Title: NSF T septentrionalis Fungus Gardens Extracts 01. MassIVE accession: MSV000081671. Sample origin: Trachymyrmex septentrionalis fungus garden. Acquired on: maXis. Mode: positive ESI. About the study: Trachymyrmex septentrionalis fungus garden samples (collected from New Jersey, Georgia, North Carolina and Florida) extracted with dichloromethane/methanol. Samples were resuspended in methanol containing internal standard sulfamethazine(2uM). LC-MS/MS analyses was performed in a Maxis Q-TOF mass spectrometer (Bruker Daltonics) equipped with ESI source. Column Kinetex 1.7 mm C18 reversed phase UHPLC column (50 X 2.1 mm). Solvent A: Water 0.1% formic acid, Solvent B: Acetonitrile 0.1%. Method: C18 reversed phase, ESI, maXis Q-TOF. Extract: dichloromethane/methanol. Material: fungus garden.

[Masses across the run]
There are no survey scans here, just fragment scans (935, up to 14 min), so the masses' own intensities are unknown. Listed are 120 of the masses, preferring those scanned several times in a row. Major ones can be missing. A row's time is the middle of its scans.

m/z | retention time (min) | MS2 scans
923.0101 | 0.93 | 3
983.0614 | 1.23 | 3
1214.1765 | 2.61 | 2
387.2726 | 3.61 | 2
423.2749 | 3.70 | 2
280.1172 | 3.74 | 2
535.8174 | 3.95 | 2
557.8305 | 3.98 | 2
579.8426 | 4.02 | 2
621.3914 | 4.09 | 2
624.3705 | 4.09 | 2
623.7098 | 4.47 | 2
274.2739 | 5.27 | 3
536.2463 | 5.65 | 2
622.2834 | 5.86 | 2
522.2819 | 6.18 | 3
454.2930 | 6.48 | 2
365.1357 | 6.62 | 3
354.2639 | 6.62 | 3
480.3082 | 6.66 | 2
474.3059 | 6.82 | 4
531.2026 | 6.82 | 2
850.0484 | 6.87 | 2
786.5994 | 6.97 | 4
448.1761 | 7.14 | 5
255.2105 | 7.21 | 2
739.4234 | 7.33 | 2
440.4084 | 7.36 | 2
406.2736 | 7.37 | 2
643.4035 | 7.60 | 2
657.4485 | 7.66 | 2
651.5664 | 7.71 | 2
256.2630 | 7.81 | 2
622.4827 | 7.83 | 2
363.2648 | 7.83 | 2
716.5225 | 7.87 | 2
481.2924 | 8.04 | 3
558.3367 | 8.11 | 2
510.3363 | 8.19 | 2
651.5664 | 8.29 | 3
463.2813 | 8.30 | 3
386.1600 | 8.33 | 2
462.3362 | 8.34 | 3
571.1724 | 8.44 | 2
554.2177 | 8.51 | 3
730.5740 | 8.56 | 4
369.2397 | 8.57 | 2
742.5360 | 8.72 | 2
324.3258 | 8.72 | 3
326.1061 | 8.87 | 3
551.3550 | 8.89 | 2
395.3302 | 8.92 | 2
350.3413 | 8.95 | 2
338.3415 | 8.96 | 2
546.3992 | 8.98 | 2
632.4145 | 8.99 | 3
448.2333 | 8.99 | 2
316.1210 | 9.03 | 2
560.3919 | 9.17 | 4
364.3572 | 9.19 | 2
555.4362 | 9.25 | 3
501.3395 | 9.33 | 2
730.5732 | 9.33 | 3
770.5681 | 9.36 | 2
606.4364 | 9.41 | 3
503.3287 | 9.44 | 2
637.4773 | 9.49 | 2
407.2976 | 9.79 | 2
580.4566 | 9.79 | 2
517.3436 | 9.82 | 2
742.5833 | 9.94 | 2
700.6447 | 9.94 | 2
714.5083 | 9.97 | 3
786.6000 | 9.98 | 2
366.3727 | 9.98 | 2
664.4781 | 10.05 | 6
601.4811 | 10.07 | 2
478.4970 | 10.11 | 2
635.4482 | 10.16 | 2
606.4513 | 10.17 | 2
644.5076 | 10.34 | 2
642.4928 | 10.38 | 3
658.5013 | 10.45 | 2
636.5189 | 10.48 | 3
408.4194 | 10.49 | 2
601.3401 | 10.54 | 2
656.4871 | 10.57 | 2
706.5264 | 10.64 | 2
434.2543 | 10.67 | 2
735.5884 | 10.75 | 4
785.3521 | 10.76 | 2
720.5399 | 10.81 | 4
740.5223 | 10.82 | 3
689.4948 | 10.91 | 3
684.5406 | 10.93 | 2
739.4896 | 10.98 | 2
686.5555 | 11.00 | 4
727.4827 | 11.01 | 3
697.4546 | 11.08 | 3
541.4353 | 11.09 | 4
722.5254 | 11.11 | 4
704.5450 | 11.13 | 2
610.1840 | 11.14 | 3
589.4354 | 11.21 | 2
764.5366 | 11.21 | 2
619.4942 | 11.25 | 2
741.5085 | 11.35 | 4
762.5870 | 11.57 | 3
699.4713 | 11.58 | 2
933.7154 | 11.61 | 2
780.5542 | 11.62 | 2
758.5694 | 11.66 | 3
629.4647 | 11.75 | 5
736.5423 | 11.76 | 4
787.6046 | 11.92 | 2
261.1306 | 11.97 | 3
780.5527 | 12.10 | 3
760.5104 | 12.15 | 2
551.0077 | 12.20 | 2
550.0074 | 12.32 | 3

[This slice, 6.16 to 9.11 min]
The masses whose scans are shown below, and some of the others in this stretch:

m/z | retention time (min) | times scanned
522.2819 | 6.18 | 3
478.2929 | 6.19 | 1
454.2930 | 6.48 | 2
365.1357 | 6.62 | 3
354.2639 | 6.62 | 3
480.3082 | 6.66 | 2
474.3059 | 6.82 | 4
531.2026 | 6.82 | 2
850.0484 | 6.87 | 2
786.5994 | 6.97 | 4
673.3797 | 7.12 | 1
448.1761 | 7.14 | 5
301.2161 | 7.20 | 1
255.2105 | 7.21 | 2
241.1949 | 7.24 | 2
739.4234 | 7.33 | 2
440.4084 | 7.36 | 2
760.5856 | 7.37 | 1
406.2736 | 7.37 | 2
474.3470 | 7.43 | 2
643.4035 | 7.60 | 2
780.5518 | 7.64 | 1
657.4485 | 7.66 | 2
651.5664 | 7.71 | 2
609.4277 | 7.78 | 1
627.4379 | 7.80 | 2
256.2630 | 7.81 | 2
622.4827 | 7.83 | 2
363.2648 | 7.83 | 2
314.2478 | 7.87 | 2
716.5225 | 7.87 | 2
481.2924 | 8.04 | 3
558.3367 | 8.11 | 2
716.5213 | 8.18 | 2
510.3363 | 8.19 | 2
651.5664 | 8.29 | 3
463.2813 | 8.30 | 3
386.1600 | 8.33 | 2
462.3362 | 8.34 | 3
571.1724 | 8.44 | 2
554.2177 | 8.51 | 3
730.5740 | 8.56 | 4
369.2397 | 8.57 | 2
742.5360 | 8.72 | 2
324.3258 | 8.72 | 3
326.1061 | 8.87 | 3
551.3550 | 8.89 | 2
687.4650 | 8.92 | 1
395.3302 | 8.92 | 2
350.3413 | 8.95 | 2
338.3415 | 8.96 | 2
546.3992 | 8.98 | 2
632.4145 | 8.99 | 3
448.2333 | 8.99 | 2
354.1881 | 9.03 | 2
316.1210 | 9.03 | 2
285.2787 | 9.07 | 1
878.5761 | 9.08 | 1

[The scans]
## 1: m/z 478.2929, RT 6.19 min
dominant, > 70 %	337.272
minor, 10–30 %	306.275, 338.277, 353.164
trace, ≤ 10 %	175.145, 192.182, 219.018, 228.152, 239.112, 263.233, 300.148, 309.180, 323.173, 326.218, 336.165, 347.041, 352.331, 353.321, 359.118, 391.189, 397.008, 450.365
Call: Fragments are those of a lysophosphatidylethanolamine. Mass fits LPE 18:2, C23H44NO7P, as [M+H]+.
Fragment ions:
337.272 C21H37O3+
391.189 C18H32O7P+

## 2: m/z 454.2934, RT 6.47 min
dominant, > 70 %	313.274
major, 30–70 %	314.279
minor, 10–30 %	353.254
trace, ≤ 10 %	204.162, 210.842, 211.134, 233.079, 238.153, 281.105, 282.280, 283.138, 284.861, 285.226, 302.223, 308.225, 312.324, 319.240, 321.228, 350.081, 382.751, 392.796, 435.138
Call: LPE 16:0, C21H44NO7P, [M+H]+; lysophosphatidylethanolamine by its class-specific fragments.
Fragment ions:
233.079 C6H18O7P+
313.274 C19H37O3+
319.240 C17H36O3P+

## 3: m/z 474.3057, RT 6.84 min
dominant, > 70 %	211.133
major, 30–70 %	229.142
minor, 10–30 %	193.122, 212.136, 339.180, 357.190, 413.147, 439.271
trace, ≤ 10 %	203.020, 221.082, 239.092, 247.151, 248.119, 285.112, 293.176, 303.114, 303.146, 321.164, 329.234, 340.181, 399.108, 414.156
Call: Ion formula C24H44NO8+; adduct and structure open.
Fragment ions:
193.122 C12H17O2+
211.133 C12H19O3+
229.142 C12H21O4+
357.190 C18H29O7+
439.271 C24H39O7+

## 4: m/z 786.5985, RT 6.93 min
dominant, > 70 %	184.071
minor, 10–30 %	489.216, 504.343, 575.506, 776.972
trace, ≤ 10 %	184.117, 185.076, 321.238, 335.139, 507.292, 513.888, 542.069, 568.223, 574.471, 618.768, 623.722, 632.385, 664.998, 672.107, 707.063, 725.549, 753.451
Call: Ion formula probably C44H85NO8P+.

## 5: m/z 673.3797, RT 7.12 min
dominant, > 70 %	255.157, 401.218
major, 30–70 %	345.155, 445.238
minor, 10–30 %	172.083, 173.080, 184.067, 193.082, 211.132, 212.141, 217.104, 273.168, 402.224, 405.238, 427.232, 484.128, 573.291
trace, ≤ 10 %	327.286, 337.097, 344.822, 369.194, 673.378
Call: Ion formula probably C34H57O13+. Another ion of the same compound would help confirm this.

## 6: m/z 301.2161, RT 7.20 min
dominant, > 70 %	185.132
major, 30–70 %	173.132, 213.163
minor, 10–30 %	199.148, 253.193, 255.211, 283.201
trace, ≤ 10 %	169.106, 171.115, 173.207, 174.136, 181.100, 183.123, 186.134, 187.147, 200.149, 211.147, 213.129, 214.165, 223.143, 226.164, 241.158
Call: Likely formula C20H28O2 ([M+H]+, ion C20H29O2+).
Fragment ions:
173.132 C13H17+
185.132 C14H17+
199.148 C15H19+
211.147 C16H19+
213.163 C16H21+
241.158 C17H21O+
255.211 C19H27+
Structure candidates for C20H28O2 [M+H]+, most likely first:
0.11 dehydroabietic acid, CC(C)c1ccc2c(c1)CCC1C(C)(C(=O)O)CCCC21C
0.04 CC(C)c1ccc2c(c1)CC(O)C1C(C)(C=O)CCCC21C
0.04 CC(C)c1ccc2c(c1)CCC1C2(C)CCC(O)C1(C)C=O
0.81 something else

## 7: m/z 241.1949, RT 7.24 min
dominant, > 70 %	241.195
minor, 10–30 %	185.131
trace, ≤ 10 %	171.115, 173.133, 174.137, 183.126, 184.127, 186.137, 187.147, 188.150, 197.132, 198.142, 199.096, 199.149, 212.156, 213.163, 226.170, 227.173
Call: Ion formula C18H25+; adduct and structure open.
Fragment ions:
173.133 C13H17+
185.131 C14H17+
187.147 C14H19+
197.132 C15H17+
213.163 C16H21+
226.170 C17H22+•
241.195 C18H25+ precursor

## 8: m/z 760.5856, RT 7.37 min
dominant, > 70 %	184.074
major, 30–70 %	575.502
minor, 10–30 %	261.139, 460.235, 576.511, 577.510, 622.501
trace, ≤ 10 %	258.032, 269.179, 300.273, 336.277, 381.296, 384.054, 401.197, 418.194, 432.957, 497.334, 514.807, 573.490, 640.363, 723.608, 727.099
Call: [M+H]+ of PC 34:1, C42H82NO8P (rule-based lipid annotation).
Fragment ions:
575.502 C37H67O4+

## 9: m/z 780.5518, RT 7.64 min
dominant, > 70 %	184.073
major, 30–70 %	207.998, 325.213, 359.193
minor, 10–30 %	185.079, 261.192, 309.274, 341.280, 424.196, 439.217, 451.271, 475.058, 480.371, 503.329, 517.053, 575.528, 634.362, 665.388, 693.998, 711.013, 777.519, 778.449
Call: Lipid: PC 36:5 (C44H78NO8P, [M+H]+).
Fragment ions:
184.073 C5H15NO4P+
325.213 C15H34O5P+
480.371 C29H53O3P+•
503.329 C30H48O4P+
575.528 C37H69NO3+•

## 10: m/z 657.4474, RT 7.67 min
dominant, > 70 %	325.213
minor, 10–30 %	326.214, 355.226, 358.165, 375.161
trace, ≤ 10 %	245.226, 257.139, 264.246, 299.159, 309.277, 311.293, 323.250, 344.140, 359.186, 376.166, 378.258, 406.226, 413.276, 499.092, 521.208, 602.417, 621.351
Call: Ion formula probably C38H61N2O7+.
Fragment ions:
245.226 C18H29+
257.139 C13H21O5+
299.159 C14H23N2O5+
311.293 C20H39O2+
325.213 C17H29N2O4+
355.226 C23H31O3+
358.165 C20H24NO5+
359.186 C21H27O5+

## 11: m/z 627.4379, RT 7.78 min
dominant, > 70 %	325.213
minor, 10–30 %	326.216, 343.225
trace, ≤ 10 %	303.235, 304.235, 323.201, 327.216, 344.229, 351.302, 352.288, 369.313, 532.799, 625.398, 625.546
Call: Ion formula C40H60NaO4+; adduct and structure open. Likely class: Prenol lipids.
Fragment ions:
325.213 C20H30NaO2+

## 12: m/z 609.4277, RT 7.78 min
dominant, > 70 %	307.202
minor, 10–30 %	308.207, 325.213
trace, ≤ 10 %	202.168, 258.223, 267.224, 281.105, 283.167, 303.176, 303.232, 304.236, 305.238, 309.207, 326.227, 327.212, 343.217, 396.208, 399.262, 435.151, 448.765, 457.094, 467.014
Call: Ion formula C40H58NaO3+; adduct and structure open. Another ion of the same compound would help confirm this.
Fragment ions:
307.202 C20H28NaO+
325.213 C20H30NaO2+

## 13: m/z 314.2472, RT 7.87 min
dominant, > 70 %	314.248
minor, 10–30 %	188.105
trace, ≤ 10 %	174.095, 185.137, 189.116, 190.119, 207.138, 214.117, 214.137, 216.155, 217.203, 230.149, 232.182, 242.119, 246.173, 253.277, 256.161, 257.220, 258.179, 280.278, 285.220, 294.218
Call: Ion formula probably C21H32NO+. Another ion of the same compound would help confirm this.

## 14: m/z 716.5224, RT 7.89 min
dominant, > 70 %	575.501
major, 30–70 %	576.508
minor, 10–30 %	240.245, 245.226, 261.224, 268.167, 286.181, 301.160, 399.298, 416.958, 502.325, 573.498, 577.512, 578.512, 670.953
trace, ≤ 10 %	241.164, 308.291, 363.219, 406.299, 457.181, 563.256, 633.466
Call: [M+H]+ of PE 34:2, C39H74NO8P (rule-based lipid annotation).
Fragment ions:
245.226 C18H29+
268.167 C11H27NO4P+
286.181 C18H24NO2+
573.498 C34H70O4P+
575.501 C37H67O4+
576.508 C37H68O4+•
633.466 C38H66O5P+

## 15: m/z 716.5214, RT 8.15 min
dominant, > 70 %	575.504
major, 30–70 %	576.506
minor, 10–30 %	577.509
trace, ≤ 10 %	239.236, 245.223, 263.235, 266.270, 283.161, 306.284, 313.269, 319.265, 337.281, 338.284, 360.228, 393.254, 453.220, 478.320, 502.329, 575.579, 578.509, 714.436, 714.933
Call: phosphatidylethanolamine; PE 34:2; C39H74NO8P; [M+H]+.
Fragment ions:
575.504 C37H67O4+

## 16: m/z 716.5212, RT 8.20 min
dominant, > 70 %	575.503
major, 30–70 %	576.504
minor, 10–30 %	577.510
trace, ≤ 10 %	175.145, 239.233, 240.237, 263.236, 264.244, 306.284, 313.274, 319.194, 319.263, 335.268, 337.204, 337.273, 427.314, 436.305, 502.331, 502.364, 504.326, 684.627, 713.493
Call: phosphatidylethanolamine; PE 34:2; C39H74NO8P; [M+H]+.
Fragment ions:
313.274 C19H37O3+
337.273 C21H37O3+
575.503 C37H67O4+

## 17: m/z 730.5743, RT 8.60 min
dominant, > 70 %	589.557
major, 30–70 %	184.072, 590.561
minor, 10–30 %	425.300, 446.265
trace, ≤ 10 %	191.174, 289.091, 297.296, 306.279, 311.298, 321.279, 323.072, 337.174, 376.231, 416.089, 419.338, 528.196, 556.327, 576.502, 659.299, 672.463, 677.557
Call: Ion formula C41H81NO7P+; adduct and structure open. Likely class: Glycerophospholipids.
Fragment ions:
306.279 C20H36NO+
321.279 C21H37O2+
425.300 C21H46O6P+
446.265 C22H41NO6P+
589.557 C39H73O3+
590.561 C35H77NO3P+

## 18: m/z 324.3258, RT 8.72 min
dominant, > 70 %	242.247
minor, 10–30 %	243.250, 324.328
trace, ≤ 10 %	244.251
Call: Likely formula C21H41NO ([M+H]+, ion C21H42NO+).
Fragment ions:
242.247 C15H32NO+
324.328 C21H42NO+ precursor
Structure candidates for C21H41NO [M+H]+, most likely first:
0.10 CCCCCCCCCCCCCCC(=O)NC1CCCCC1 (in silico)
0.90 something else

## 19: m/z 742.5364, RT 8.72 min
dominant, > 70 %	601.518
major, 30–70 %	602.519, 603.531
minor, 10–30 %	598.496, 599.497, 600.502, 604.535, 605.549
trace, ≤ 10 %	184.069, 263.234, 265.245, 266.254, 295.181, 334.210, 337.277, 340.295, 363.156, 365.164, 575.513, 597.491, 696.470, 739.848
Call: Fragments are those of a phosphatidylethanolamine. Mass fits PE 36:3, C41H76NO8P, as [M+H]+. Only the total of carbons and double bonds is known.
Fragment ions:
363.156 C16H28O7P+
598.496 C35H69NO4P+
601.518 C39H69O4+
605.549 C39H73O4+

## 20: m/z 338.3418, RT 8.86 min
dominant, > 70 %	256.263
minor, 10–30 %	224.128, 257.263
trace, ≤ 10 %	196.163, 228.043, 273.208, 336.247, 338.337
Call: Likely formula C22H43NO ([M+H]+, ion C22H44NO+).
Fragment ions:
256.263 C16H34NO+
Structure candidates for C22H43NO [M+H]+, most likely first:
0.34 N-cyclohexylhexadecanamide, CCCCCCCCCCCCCCCC(=O)NC1CCCCC1
0.66 something else

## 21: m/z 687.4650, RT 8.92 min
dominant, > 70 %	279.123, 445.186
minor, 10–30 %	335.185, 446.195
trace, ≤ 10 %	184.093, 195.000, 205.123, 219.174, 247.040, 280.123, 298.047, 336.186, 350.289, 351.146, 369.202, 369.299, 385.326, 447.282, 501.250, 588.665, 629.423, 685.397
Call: Ion formula probably C40H64NO8+. The selected precursor is its M+1 isotope peak.

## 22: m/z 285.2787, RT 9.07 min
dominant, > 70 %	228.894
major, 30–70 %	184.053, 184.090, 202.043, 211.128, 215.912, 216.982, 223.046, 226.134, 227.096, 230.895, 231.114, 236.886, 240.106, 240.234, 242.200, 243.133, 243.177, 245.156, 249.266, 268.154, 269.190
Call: Ion formula probably C18H37O2+. Some main peaks are unassigned, so the spectrum may be mixed.

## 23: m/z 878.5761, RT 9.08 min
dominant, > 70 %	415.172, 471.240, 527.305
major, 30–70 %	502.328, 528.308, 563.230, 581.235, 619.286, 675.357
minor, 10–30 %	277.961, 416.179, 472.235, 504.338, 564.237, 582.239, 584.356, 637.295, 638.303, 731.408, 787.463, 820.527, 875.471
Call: Ion formula probably C45H85NO13P+. Another ion of the same compound would help confirm this.

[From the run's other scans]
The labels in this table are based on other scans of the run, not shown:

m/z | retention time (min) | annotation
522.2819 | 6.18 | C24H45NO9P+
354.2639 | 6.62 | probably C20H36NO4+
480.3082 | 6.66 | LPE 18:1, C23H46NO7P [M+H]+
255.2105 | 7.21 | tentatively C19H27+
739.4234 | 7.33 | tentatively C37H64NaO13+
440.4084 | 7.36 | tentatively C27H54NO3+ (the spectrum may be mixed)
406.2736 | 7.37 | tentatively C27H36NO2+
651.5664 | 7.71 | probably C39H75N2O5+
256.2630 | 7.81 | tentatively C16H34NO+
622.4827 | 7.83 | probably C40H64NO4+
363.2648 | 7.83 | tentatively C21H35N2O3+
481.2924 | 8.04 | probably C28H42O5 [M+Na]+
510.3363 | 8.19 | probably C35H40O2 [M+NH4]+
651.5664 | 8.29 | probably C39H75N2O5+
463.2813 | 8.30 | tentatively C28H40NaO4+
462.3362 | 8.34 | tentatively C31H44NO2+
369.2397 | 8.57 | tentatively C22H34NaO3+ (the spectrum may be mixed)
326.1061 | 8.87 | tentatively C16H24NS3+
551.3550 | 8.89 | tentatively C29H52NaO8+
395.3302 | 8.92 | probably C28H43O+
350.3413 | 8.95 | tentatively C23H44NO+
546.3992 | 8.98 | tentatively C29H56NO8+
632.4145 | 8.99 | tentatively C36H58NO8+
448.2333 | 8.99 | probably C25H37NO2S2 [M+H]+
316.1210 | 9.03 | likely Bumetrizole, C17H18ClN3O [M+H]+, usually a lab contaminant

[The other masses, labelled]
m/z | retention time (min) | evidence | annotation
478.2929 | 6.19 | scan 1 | LPE 18:2, C23H44NO7P [M+H]+
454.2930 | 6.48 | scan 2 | LPE 16:0, C21H44NO7P [M+H]+
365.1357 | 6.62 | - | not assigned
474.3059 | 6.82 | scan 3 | C24H44NO8+
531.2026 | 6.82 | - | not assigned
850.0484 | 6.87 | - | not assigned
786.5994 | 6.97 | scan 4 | tentatively C44H85NO8P+
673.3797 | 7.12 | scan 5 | tentatively C34H57O13+
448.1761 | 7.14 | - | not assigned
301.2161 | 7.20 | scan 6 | probably C20H28O2 [M+H]+
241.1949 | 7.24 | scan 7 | C18H25+
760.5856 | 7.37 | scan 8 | PC 34:1, C42H82NO8P [M+H]+
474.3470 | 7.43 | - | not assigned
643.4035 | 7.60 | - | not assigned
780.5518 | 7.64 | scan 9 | PC 36:5, C44H78NO8P [M+H]+
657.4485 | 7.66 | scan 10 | tentatively C38H61N2O7+
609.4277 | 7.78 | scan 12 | probably C40H58NaO3+
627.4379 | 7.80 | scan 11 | C40H60NaO4+
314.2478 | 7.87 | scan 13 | tentatively C21H32NO+
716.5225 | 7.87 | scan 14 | PE 34:2, C39H74NO8P [M+H]+
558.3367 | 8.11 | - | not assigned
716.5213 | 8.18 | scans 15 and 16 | PE 34:2, C39H74NO8P [M+H]+
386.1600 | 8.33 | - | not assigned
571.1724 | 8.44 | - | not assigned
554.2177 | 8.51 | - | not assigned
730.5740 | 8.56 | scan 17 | C41H81NO7P+
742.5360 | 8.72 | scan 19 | PE 36:3, C41H76NO8P [M+H]+
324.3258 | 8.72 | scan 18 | probably C21H41NO [M+H]+
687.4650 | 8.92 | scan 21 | perhaps an isotope peak of C40H64NO8+
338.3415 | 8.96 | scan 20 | probably C22H43NO [M+H]+
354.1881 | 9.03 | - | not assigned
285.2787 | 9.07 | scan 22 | tentatively C18H37O2+ (the spectrum may be mixed)
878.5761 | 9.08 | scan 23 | tentatively C45H85NO13P+